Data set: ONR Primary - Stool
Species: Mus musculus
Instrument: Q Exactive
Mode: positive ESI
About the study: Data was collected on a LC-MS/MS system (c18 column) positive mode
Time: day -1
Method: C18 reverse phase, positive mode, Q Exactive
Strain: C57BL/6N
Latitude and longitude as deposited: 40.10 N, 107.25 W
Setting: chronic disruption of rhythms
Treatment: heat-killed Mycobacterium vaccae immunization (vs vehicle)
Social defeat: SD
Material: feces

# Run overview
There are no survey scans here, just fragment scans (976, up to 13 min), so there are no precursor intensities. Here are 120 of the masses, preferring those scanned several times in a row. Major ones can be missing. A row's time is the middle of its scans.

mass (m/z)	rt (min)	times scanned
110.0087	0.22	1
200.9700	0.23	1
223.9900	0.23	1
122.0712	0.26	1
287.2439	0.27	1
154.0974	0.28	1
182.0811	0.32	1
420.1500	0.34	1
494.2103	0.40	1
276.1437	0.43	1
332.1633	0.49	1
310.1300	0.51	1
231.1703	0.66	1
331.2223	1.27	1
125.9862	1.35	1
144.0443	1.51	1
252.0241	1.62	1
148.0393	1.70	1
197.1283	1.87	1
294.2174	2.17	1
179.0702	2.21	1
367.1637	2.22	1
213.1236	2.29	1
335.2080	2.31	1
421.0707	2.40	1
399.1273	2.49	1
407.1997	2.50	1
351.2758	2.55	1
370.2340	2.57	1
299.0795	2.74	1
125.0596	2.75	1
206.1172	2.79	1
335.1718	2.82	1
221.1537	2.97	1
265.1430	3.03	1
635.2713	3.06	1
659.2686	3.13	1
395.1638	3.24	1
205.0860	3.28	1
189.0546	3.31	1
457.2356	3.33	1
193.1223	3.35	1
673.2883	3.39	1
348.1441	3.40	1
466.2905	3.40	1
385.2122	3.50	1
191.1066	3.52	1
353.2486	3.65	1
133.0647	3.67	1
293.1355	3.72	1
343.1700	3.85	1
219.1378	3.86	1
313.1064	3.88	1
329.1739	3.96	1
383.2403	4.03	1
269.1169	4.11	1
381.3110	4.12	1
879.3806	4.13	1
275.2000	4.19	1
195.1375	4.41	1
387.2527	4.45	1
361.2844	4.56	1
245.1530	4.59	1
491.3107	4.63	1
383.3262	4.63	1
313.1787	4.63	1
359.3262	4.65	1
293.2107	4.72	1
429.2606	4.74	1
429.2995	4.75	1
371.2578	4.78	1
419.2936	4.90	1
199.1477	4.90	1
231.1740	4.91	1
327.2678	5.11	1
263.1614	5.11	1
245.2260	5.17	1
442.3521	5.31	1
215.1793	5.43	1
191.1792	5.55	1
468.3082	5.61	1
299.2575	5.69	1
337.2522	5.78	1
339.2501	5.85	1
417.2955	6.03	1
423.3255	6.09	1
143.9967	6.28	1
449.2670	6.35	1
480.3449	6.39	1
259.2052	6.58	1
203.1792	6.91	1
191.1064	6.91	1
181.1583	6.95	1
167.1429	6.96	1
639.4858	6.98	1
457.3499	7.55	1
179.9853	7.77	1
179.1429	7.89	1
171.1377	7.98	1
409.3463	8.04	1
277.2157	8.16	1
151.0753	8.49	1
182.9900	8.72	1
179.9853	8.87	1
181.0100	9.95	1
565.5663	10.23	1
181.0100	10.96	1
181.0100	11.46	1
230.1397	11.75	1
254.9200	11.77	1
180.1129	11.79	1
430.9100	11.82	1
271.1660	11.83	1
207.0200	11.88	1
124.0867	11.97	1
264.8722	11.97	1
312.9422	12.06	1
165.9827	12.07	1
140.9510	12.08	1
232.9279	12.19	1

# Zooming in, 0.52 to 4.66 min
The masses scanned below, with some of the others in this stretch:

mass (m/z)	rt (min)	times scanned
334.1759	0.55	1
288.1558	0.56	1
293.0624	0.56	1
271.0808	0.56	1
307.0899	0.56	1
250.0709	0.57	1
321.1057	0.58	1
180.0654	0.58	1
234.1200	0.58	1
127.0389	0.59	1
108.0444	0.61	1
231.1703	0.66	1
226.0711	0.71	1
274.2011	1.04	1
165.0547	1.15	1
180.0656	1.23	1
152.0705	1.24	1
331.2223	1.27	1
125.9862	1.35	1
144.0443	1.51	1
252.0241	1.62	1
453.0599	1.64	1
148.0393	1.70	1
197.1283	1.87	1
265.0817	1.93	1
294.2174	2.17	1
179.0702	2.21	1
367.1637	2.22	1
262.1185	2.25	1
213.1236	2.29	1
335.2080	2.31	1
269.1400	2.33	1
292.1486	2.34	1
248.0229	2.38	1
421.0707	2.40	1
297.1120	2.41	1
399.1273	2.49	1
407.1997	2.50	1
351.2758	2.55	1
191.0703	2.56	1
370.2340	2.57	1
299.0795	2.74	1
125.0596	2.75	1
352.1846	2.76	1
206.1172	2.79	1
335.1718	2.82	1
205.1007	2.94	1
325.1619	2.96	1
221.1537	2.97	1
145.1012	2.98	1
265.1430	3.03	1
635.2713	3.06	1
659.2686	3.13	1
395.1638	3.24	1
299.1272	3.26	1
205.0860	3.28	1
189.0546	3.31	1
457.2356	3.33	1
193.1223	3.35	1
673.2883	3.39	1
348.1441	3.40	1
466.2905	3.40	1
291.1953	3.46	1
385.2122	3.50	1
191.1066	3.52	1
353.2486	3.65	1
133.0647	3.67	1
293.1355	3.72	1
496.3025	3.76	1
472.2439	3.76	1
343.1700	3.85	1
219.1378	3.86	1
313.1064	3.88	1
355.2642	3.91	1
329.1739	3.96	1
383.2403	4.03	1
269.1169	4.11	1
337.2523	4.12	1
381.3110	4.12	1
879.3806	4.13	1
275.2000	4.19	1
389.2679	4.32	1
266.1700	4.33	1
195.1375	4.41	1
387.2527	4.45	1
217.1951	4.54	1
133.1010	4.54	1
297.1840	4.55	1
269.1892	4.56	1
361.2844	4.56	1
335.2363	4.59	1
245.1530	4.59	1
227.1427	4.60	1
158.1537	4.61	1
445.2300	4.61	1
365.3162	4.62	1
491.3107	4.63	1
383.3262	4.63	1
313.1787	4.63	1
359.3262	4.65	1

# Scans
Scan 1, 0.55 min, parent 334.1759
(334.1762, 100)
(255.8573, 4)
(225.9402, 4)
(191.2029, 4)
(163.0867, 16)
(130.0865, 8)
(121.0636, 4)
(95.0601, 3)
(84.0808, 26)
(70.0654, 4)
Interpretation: Best ion formula, uncertain: C17H24N3O4+. (p = 0.66).
Assigned peaks: m/z 70.0654 C4H8N+ | m/z 84.0808 C5H10N+ | m/z 95.0601 C5H7N2+ | m/z 121.0636 C6H7N3+• | m/z 130.0865 C6H12NO2+ | m/z 163.0867 C9H11N2O+ | m/z 334.1762 C17H24N3O4+ precursor

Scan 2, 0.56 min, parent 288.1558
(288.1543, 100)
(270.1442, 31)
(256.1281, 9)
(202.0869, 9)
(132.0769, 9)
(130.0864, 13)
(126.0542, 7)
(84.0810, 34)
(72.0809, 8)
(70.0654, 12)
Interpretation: Ranked ion formulas (unconfirmed): C12H22N3O5+, score 0.70. If right, neutral C12H21N3O5, [M+H]+. If C12H22N3O5+: fragment formulas: 270.1442 C12H20N3O4+, 132.0769 C4H10N3O2+, 130.0864 C6H12NO2+, 126.0542 C6H8NO2+, 84.0810 C5H10N+, 72.0809 C4H10N+, 70.0654 C4H8N+. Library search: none.

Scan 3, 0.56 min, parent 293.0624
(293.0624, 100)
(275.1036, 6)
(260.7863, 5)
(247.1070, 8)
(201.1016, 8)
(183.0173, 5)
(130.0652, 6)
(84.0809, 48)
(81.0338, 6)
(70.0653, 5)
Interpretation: By mass alone: 84.0809 C5H10N+, 81.0338 C5H5O+, 70.0653 C4H8N+. Ranked ion formulas (unconfirmed): C10H17N2O4S2+, score 0.13. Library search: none.

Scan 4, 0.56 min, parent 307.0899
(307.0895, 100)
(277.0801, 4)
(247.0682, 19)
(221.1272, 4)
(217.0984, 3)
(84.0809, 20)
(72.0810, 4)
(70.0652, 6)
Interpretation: Best ion formula, uncertain: C12H16N2NaO6+. A better scan would help confirm this. (p = 0.70).
Assigned peaks: m/z 70.0652 C4H8N+ | m/z 72.0810 C4H10N+ | m/z 84.0809 C5H10N+ | m/z 247.0682 C10H12N2NaO4+ (loss of C2H4O2) | m/z 277.0801 C11H14N2NaO5+ (loss of CH2O) | m/z 307.0895 C12H16N2NaO6+ precursor

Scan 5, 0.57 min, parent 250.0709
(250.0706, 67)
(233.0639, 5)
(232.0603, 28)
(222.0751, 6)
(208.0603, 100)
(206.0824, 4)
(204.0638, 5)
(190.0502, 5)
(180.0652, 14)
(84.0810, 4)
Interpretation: Likely formula C12H11NO5 ([M+H]+, ion C12H12NO5+). (p = 0.84).
Assigned peaks: m/z 180.0652 C9H10NO3+ (loss of C3H2O2) | m/z 190.0502 C10H8NO3+ (loss of C2H4O2) | m/z 208.0603 C10H10NO4+ (loss of C2H2O) | m/z 222.0751 C11H12NO4+ (loss of CO) | m/z 232.0603 C12H10NO4+ (loss of H2O) | m/z 250.0706 C12H12NO5+ precursor

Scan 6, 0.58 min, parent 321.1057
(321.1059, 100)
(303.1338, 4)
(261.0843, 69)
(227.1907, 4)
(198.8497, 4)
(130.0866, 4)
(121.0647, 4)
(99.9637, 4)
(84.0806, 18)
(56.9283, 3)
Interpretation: Best ion formula, uncertain: C13H18N2NaO6+. A better scan would help confirm this. (p = 0.82).
Assigned peaks: m/z 84.0806 C5H10N+ | m/z 121.0647 C8H9O+ | m/z 130.0866 C6H12NO2+ | m/z 261.0843 C11H14N2NaO4+ (loss of C2H4O2) | m/z 321.1059 C13H18N2NaO6+ precursor

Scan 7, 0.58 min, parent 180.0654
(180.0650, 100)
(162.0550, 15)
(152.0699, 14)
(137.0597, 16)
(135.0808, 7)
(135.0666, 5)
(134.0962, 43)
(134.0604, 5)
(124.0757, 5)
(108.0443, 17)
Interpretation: Likely formula C9H9NO3 ([M+H]+, ion C9H10NO3+). (p = 0.77).
Ranked candidates for C9H9NO3 [M+H]+: Adrenochrome, CN1CC(O)C2=CC(=O)C(=O)C=C21: 0.18 | N-(3,4-dihydroxyphenyl)prop-2-enamide, C=CC(=O)Nc1ccc(O)c(O)c1: 0.15 | N-(4-hydroxyphenyl)-2-oxopropanamide, CC(=O)C(=O)Nc1ccc(O)cc1: 0.09 | N-(4-methoxyphenyl)-2-oxoacetamide, COc1ccc(NC(=O)C=O)cc1: 0.03 | something else: 0.55
Assigned peaks: m/z 108.0443 C6H6NO+ (loss of C3H4O2) | m/z 124.0757 C7H10NO+ (loss of C2O2) | m/z 134.0604 C8H8NO+ (loss of CH2O2) | m/z 137.0597 C8H9O2+ (loss of HNCO) | m/z 152.0699 C8H10NO2+ (loss of CO) | m/z 162.0550 C9H8NO2+ (loss of H2O) | m/z 180.0650 C9H10NO3+ precursor

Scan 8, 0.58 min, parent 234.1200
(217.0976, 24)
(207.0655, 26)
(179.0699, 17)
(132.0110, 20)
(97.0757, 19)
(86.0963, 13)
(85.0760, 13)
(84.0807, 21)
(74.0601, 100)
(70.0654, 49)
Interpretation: By mass alone: 97.0757 C5H9N2+, 86.0963 C5H12N+, 85.0760 C4H9N2+, 84.0807 C5H10N+, 74.0601 C3H8NO+, 70.0654 C4H8N+. Formula: undetermined. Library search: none.

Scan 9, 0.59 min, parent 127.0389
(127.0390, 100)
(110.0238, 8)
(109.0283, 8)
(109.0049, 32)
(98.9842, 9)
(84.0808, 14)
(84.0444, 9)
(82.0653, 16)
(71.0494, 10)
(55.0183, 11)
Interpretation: Neutral losses: H2O to 109.0283. By mass alone: 109.0283 C6H5O2+, 71.0494 C4H7O+, 55.0183 C3H3O+. Formula: undetermined. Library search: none.

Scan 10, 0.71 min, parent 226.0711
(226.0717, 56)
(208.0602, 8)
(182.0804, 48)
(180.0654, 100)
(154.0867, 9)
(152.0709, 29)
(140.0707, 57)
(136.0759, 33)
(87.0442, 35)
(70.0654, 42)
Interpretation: Likely formula C10H11NO5 ([M+H]+, ion C10H12NO5+). (p = 0.79).
Assigned peaks: m/z 70.0654 C4H8N+ | m/z 87.0442 C4H7O2+ | m/z 136.0759 C8H10NO+ (loss of C2H2O4) | m/z 140.0707 C7H10NO2+ (loss of C3H2O3) | m/z 152.0709 C8H10NO2+ (loss of C2H2O3) | m/z 154.0867 C8H12NO2+ (loss of C2O3) | m/z 180.0654 C9H10NO3+ (loss of CH2O2) | m/z 182.0804 C9H12NO3+ (loss of CO2) | m/z 208.0602 C10H10NO4+ (loss of H2O) | m/z 226.0717 C10H12NO5+ precursor

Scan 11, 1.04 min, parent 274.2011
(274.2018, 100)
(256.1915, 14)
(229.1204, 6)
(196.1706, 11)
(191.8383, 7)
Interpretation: Composition C14H28NO4+; not identified further. (p = 0.94).
Assigned peaks: m/z 196.1706 C12H22NO+ (loss of C2H6O3) | m/z 256.1915 C14H26NO3+ (loss of H2O) | m/z 274.2018 C14H28NO4+ precursor

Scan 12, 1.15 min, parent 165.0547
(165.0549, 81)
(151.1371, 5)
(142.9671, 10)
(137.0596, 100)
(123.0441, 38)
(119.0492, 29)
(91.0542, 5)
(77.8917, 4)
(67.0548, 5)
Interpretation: Composition C9H9O3+; not identified further. (p = 0.99).
Assigned peaks: m/z 67.0548 C5H7+ (loss of C4H2O3) | m/z 91.0542 C7H7+ (loss of C2H2O3) | m/z 119.0492 C8H7O+ (loss of CH2O2) | m/z 123.0441 C7H7O2+ (loss of C2H2O) | m/z 137.0596 C8H9O2+ (loss of CO) | m/z 165.0549 C9H9O3+ precursor

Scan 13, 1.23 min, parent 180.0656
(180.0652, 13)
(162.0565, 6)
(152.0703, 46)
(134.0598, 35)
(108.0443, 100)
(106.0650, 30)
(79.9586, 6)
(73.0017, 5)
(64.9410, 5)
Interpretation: Composition C9H10NO3+; not identified further. (p = 1.00).
Ranked candidates: 2-[2-formyl-5-(hydroxymethyl)pyrrol-1-yl]propanoic acid, CC(C(=O)O)n1c(C=O)ccc1CO as [M+H-H2O]+ (in silico): 0.17 | CC1C(=O)OCc2ccc(C=O)n21 as [M+H]+: 0.04 | something else: 0.79
Assigned peaks: m/z 106.0650 C7H8N+ (loss of C2H2O3) | m/z 108.0443 C6H6NO+ (loss of C3H4O2) | m/z 134.0598 C8H8NO+ (loss of CH2O2) | m/z 152.0703 C8H10NO2+ (loss of CO) | m/z 180.0652 C9H10NO3+ precursor

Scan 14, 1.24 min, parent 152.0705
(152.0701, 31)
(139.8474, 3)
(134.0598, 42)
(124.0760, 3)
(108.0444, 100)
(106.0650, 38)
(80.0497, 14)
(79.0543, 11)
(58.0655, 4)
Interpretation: Composition C8H10NO2+; not identified further. Possibly formed in the source. (p = 1.00).
Assigned peaks: m/z 79.0543 C6H7+ (loss of C2H3NO2) | m/z 80.0497 C5H6N+ (loss of C3H4O2) | m/z 106.0650 C7H8N+ (loss of CH2O2) | m/z 108.0444 C6H6NO+ (loss of C2H4O) | m/z 134.0598 C8H8NO+ (loss of H2O) | m/z 152.0701 C8H10NO2+ precursor

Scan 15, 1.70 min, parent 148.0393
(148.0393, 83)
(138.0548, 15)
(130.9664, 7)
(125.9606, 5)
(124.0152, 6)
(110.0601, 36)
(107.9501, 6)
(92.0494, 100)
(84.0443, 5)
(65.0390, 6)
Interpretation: Composition C8H6NO2+; not identified further. (p = 1.00).
Assigned peaks: m/z 65.0390 C5H5+ (loss of C3HNO2) | m/z 92.0494 C6H6N+ (loss of C2O2) | m/z 148.0393 C8H6NO2+ precursor

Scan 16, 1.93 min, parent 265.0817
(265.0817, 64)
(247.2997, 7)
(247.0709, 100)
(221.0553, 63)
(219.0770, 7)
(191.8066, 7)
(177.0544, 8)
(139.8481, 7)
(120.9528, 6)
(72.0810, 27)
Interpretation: Best ion formula, uncertain: C12H13N2O5+. (p = 0.64).
Assigned peaks: m/z 177.0544 C10H9O3+ (loss of C2H4N2O2) | m/z 219.0770 C11H11N2O3+ (loss of CH2O2) | m/z 221.0553 C10H9N2O4+ (loss of C2H4O) | m/z 247.0709 C12H11N2O4+ (loss of H2O) | m/z 265.0817 C12H13N2O5+ precursor

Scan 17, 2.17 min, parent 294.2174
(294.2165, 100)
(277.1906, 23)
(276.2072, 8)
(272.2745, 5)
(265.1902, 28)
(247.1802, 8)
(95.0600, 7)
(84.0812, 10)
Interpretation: Composition C16H28N3O2+; not identified further. (p = 0.95).
Assigned peaks: m/z 84.0812 C5H10N+ | m/z 95.0600 C5H7N2+ | m/z 247.1802 C15H23N2O+ (loss of CH5NO) | m/z 265.1902 C15H25N2O2+ (loss of CH3N) | m/z 276.2072 C16H26N3O+ (loss of H2O) | m/z 277.1906 C16H25N2O2+ (loss of NH3) | m/z 294.2165 C16H28N3O2+ precursor

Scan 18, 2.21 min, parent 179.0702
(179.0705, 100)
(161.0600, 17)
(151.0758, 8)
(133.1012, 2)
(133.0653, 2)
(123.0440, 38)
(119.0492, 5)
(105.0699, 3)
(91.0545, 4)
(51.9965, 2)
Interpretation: Likely formula C10H10O3 ([M+H]+, ion C10H11O3+). (p = 0.93).
Ranked candidates for C10H10O3 [M+H]+: 5,6-dihydroxy-2-methyl-2,3-dihydroinden-1-one, CC1Cc2cc(O)c(O)cc2C1=O: 0.18 | 3-(3,4-dihydroxyphenyl)-2-methylprop-2-enal, CC(C=O)=Cc1ccc(O)c(O)c1: 0.04 | 6,7-dihydroxy-3,4-dihydro-2H-naphthalen-1-one, O=C1CCCc2cc(O)c(O)cc21: 0.03 | something else: 0.75
Assigned peaks: m/z 91.0545 C7H7+ (loss of C3H4O3) | m/z 105.0699 C8H9+ (loss of C2H2O3) | m/z 119.0492 C8H7O+ (loss of C2H4O2) | m/z 123.0440 C7H7O2+ (loss of C3H4O) | m/z 133.0653 C9H9O+ (loss of CH2O2) | m/z 151.0758 C9H11O2+ (loss of CO) | m/z 161.0600 C10H9O2+ (loss of H2O) | m/z 179.0705 C10H11O3+ precursor

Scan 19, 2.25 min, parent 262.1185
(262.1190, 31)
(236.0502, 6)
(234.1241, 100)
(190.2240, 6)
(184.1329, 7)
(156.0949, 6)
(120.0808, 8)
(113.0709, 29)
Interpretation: Likely formula C13H15N3O3 ([M+H]+, ion C13H16N3O3+). (p = 0.84).
Ranked candidates for C13H15N3O3 [M+H]+: Imazapyr, CC(C)C1(C)NC(c2ncccc2C(=O)O)=NC1=O: 0.11 | something else: 0.89
Assigned peaks: m/z 113.0709 C5H9N2O+ | m/z 120.0808 C8H10N+ | m/z 234.1241 C12H16N3O2+ (loss of CO) | m/z 262.1190 C13H16N3O3+ precursor

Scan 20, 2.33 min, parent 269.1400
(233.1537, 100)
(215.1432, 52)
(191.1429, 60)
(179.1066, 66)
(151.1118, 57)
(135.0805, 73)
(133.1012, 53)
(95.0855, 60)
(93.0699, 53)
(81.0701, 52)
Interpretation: By mass alone: 151.1118 C10H15O+, 135.0805 C9H11O+, 133.1012 C10H13+, 95.0855 C7H11+, 93.0699 C7H9+, 81.0701 C6H9+. Formula: undetermined. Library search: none.

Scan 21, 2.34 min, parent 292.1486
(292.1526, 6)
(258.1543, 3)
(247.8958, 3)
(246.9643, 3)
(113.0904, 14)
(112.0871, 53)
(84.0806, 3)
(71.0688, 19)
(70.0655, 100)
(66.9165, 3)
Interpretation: By mass alone: 112.0871 C5H10N3+, 70.0655 C4H8N+. Formula: undetermined. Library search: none.

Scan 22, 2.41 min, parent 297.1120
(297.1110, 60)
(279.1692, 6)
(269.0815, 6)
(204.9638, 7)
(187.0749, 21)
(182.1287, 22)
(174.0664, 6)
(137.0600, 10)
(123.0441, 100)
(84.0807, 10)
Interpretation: By mass alone: 137.0600 C8H9O2+, 123.0441 C7H7O2+, 84.0807 C5H10N+. Formula: undetermined. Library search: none.

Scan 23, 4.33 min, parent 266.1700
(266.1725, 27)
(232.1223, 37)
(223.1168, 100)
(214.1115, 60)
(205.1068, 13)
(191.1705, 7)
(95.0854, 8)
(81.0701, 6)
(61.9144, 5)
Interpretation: By mass alone: 95.0854 C7H11+, 81.0701 C6H9+. Formula: undetermined. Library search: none.

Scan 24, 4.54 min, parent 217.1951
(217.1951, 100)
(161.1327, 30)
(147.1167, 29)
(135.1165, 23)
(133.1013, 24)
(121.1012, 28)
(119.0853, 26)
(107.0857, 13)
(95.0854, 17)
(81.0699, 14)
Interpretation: Composition C16H25+; not identified further. (p = 1.00).
Assigned peaks: m/z 81.0699 C6H9+ | m/z 95.0854 C7H11+ | m/z 107.0857 C8H11+ | m/z 119.0853 C9H11+ (loss of C7H14) | m/z 121.1012 C9H13+ (loss of C7H12) | m/z 133.1013 C10H13+ (loss of C6H12) | m/z 135.1165 C10H15+ (loss of C6H10) | m/z 147.1167 C11H15+ (loss of C5H10) | m/z 161.1327 C12H17+ (loss of C4H8) | m/z 217.1951 C16H25+ precursor

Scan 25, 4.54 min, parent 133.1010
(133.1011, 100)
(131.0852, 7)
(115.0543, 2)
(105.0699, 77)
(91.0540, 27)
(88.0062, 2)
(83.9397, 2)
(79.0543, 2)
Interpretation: Composition C10H13+; not identified further. (p = 1.00).
Assigned peaks: m/z 91.0540 C7H7+ (loss of C3H6) | m/z 105.0699 C8H9+ (loss of C2H4) | m/z 133.1011 C10H13+ precursor

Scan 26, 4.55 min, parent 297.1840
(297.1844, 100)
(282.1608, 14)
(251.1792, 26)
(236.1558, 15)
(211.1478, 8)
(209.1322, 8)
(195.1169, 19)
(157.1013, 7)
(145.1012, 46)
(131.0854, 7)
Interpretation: Composition C20H25O2+; not identified further. (p = 1.00). Class: Prenol lipids.
Assigned peaks: m/z 131.0854 C10H11+ | m/z 145.1012 C11H13+ | m/z 157.1013 C12H13+ | m/z 195.1169 C15H15+ | m/z 209.1322 C16H17+ (loss of C4H8O2) | m/z 211.1478 C16H19+ (loss of C4H6O2) | m/z 236.1558 C18H20+• | m/z 251.1792 C19H23+ (loss of CH2O2) | m/z 282.1608 C19H22O2+• | m/z 297.1844 C20H25O2+ precursor

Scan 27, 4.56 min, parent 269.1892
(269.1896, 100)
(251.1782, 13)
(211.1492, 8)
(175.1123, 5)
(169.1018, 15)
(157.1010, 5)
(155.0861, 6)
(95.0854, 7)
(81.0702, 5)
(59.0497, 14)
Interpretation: Composition C19H25O+; not identified further. (p = 0.99).
Ranked candidates for C19H26O2 [M+H-H2O]+: CC(C)(O)c1ccc2c(c1)C=CC1C(C)(O)CCCC21C (in silico): 0.13 | something else: 0.87
Assigned peaks: m/z 59.0497 C3H7O+ | m/z 81.0702 C6H9+ | m/z 95.0854 C7H11+ | m/z 155.0861 C12H11+ | m/z 157.1010 C12H13+ | m/z 169.1018 C13H13+ | m/z 175.1123 C12H15O+ (loss of C7H10) | m/z 269.1896 C19H25O+ precursor

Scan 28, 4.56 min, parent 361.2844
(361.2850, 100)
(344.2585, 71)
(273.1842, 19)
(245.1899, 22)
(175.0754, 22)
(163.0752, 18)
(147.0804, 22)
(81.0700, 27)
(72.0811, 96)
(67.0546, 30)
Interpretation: Composition C22H37N2O2+; not identified further. (p = 0.99).
Assigned peaks: m/z 67.0546 C5H7+ | m/z 72.0811 C4H10N+ | m/z 81.0700 C6H9+ | m/z 147.0804 C10H11O+ | m/z 163.0752 C10H11O2+ | m/z 175.0754 C11H11O2+ | m/z 245.1899 C17H25O+ | m/z 273.1842 C18H25O2+ (loss of C4H12N2) | m/z 344.2585 C22H34NO2+ (loss of NH3) | m/z 361.2850 C22H37N2O2+ precursor

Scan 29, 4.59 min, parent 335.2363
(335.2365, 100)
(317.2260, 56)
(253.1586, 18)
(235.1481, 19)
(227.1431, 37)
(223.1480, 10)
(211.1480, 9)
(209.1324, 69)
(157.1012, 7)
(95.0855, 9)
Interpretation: Best ion formula, uncertain: C24H31O+. (p = 0.85).
Assigned peaks: m/z 95.0855 C7H11+ | m/z 157.1012 C12H13+ | m/z 209.1324 C16H17+ | m/z 211.1480 C16H19+ | m/z 223.1480 C17H19+ | m/z 227.1431 C16H19O+ | m/z 235.1481 C18H19+ | m/z 253.1586 C18H21O+ (loss of C6H10) | m/z 317.2260 C24H29+ (loss of H2O) | m/z 335.2365 C24H31O+ precursor

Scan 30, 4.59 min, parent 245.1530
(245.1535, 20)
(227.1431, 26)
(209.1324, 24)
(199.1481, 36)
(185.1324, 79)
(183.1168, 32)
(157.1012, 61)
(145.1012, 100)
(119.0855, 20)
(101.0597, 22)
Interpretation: Composition C16H21O2+; not identified further. (p = 0.99).
Assigned peaks: m/z 101.0597 C5H9O2+ | m/z 119.0855 C9H11+ | m/z 145.1012 C11H13+ | m/z 157.1012 C12H13+ (loss of C4H8O2) | m/z 183.1168 C14H15+ (loss of C2H6O2) | m/z 185.1324 C14H17+ (loss of C2H4O2) | m/z 199.1481 C15H19+ (loss of CH2O2) | m/z 209.1324 C16H17+ (loss of 2 H2O) | m/z 227.1431 C16H19O+ (loss of H2O) | m/z 245.1535 C16H21O2+ precursor

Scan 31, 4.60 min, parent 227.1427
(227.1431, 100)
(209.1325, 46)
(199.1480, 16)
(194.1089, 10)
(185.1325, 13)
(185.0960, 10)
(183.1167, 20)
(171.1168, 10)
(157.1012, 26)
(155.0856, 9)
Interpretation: Composition C16H19O+; not identified further. (p = 1.00).
Assigned peaks: m/z 155.0856 C12H11+ (loss of C4H8O) | m/z 157.1012 C12H13+ (loss of C4H6O) | m/z 171.1168 C13H15+ (loss of C3H4O) | m/z 183.1167 C14H15+ (loss of C2H4O) | m/z 185.0960 C13H13O+ (loss of C3H6) | m/z 185.1325 C14H17+ (loss of C2H2O) | m/z 194.1089 C15H14+• | m/z 199.1480 C15H19+ (loss of CO) | m/z 209.1325 C16H17+ (loss of H2O) | m/z 227.1431 C16H19O+ precursor

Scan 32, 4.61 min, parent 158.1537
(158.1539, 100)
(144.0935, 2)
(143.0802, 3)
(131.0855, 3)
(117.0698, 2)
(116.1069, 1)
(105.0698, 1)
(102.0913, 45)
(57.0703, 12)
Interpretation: Likely formula C9H19NO ([M+H]+, ion C9H20NO+). (p = 0.97).
Assigned peaks: m/z 57.0703 C4H9+ | m/z 102.0913 C5H12NO+ (loss of C4H8) | m/z 158.1539 C9H20NO+ precursor

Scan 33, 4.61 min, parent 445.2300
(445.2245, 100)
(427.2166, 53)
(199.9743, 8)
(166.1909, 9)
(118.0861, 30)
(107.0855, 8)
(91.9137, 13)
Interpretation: By mass alone: 118.0861 C5H12NO2+, 107.0855 C8H11+. Formula: undetermined. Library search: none.

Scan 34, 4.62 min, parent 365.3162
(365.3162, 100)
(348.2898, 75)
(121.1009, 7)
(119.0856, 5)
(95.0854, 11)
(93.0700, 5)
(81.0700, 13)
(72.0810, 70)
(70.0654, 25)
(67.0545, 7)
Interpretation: Composition C22H41N2O2+; not identified further. (p = 0.99).
Assigned peaks: m/z 67.0545 C5H7+ | m/z 70.0654 C4H8N+ | m/z 72.0810 C4H10N+ | m/z 81.0700 C6H9+ | m/z 93.0700 C7H9+ | m/z 95.0854 C7H11+ | m/z 119.0856 C9H11+ | m/z 121.1009 C9H13+ | m/z 348.2898 C22H38NO2+ (loss of NH3) | m/z 365.3162 C22H41N2O2+ precursor

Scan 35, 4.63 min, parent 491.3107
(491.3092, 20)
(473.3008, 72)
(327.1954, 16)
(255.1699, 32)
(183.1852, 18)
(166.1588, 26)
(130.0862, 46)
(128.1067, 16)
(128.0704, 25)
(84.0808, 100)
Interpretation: Best ion formula, uncertain: C27H43N2O6+. (p = 0.77).
Assigned peaks: m/z 84.0808 C5H10N+ | m/z 128.0704 C6H10NO2+ | m/z 128.1067 C7H14NO+ | m/z 130.0862 C6H12NO2+ | m/z 166.1588 C11H20N+ | m/z 183.1852 C11H23N2+ | m/z 255.1699 C13H23N2O3+ | m/z 327.1954 C21H27O3+ | m/z 473.3008 C27H41N2O5+ (loss of H2O) | m/z 491.3092 C27H43N2O6+ precursor

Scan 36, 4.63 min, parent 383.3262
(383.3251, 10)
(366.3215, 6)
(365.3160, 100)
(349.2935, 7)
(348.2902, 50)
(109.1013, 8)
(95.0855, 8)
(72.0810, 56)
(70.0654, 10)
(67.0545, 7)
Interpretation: Likely formula C22H42N2O3 ([M+H]+, ion C22H43N2O3+). (p = 0.96).
Assigned peaks: m/z 67.0545 C5H7+ | m/z 70.0654 C4H8N+ | m/z 72.0810 C4H10N+ | m/z 95.0855 C7H11+ | m/z 109.1013 C8H13+ | m/z 348.2902 C22H38NO2+ (loss of H2O + NH3) | m/z 365.3160 C22H41N2O2+ (loss of H2O) | m/z 383.3251 C22H43N2O3+ precursor

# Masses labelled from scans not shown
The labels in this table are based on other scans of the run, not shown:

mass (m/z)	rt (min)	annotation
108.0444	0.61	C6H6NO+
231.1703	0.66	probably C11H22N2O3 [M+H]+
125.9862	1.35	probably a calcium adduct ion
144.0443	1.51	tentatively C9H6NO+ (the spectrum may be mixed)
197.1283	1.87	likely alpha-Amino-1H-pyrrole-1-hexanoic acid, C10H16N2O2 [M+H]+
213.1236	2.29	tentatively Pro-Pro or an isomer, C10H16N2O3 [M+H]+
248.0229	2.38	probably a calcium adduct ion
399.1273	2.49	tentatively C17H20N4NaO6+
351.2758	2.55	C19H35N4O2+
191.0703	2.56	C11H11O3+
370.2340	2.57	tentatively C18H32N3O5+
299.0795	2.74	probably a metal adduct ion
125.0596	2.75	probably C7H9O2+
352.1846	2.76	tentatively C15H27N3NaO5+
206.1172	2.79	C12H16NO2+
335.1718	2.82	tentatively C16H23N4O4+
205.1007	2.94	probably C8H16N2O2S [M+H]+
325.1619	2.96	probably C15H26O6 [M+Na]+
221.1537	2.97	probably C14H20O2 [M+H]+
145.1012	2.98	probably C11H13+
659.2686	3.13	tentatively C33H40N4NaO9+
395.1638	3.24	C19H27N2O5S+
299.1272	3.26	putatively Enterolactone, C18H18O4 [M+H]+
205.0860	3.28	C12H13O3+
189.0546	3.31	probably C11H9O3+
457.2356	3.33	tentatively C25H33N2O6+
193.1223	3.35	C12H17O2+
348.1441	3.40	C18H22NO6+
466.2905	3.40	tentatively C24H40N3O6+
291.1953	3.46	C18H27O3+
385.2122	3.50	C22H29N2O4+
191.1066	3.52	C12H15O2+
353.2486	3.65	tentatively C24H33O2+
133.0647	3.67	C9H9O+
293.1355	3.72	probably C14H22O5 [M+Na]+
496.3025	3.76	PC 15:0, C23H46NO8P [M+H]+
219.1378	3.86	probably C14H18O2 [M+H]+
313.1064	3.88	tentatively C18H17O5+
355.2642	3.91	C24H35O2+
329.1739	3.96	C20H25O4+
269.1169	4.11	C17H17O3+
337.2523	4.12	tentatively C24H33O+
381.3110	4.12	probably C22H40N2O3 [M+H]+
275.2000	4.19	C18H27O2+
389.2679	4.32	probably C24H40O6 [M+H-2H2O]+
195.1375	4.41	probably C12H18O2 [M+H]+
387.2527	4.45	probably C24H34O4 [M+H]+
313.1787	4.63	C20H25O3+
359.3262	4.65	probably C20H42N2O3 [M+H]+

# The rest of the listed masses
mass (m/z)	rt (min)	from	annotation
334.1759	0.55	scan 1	tentatively C17H24N3O4+
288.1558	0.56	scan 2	no label
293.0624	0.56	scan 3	no label
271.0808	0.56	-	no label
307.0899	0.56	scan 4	tentatively C12H16N2NaO6+
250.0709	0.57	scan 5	probably C12H11NO5 [M+H]+
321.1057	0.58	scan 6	tentatively C13H18N2NaO6+
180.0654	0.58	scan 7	probably C9H9NO3 [M+H]+
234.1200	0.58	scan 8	no label
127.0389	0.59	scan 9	no label
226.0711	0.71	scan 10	probably C10H11NO5 [M+H]+
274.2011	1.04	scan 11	C14H28NO4+
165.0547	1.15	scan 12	C9H9O3+
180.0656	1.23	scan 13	C9H10NO3+
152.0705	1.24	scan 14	C8H10NO2+
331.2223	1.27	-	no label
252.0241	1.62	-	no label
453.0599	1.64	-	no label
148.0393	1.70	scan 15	C8H6NO2+
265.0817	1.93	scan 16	tentatively C12H13N2O5+
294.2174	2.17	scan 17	C16H28N3O2+
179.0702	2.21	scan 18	probably C10H10O3 [M+H]+
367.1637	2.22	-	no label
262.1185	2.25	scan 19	probably C13H15N3O3 [M+H]+
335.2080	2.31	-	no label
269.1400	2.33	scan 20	no label
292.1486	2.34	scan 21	no label
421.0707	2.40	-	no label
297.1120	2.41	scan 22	no label
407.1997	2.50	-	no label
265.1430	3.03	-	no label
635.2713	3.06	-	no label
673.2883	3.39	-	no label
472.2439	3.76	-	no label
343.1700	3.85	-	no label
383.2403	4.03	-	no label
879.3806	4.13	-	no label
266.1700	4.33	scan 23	no label
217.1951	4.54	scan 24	C16H25+
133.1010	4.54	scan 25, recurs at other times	C10H13+ (perhaps background, or a peak's tail)
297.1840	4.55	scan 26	C20H25O2+
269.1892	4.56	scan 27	C19H25O+
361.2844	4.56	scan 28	C22H37N2O2+
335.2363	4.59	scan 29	tentatively C24H31O+
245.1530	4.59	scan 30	C16H21O2+
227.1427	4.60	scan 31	C16H19O+
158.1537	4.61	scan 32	probably C9H19NO [M+H]+
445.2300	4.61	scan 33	no label
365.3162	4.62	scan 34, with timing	probably [M+H-H2O]+ of the molecule that gives 383.3262 (C22H42N2O3)
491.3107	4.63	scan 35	tentatively C27H43N2O6+
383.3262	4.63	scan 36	probably C22H42N2O3 [M+H]+

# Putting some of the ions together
- At 4.63 min, 2 masses probably come from one molecule, C22H42N2O3: 383.3262 [M+H]+ and 365.3162 [M+H-H2O]+.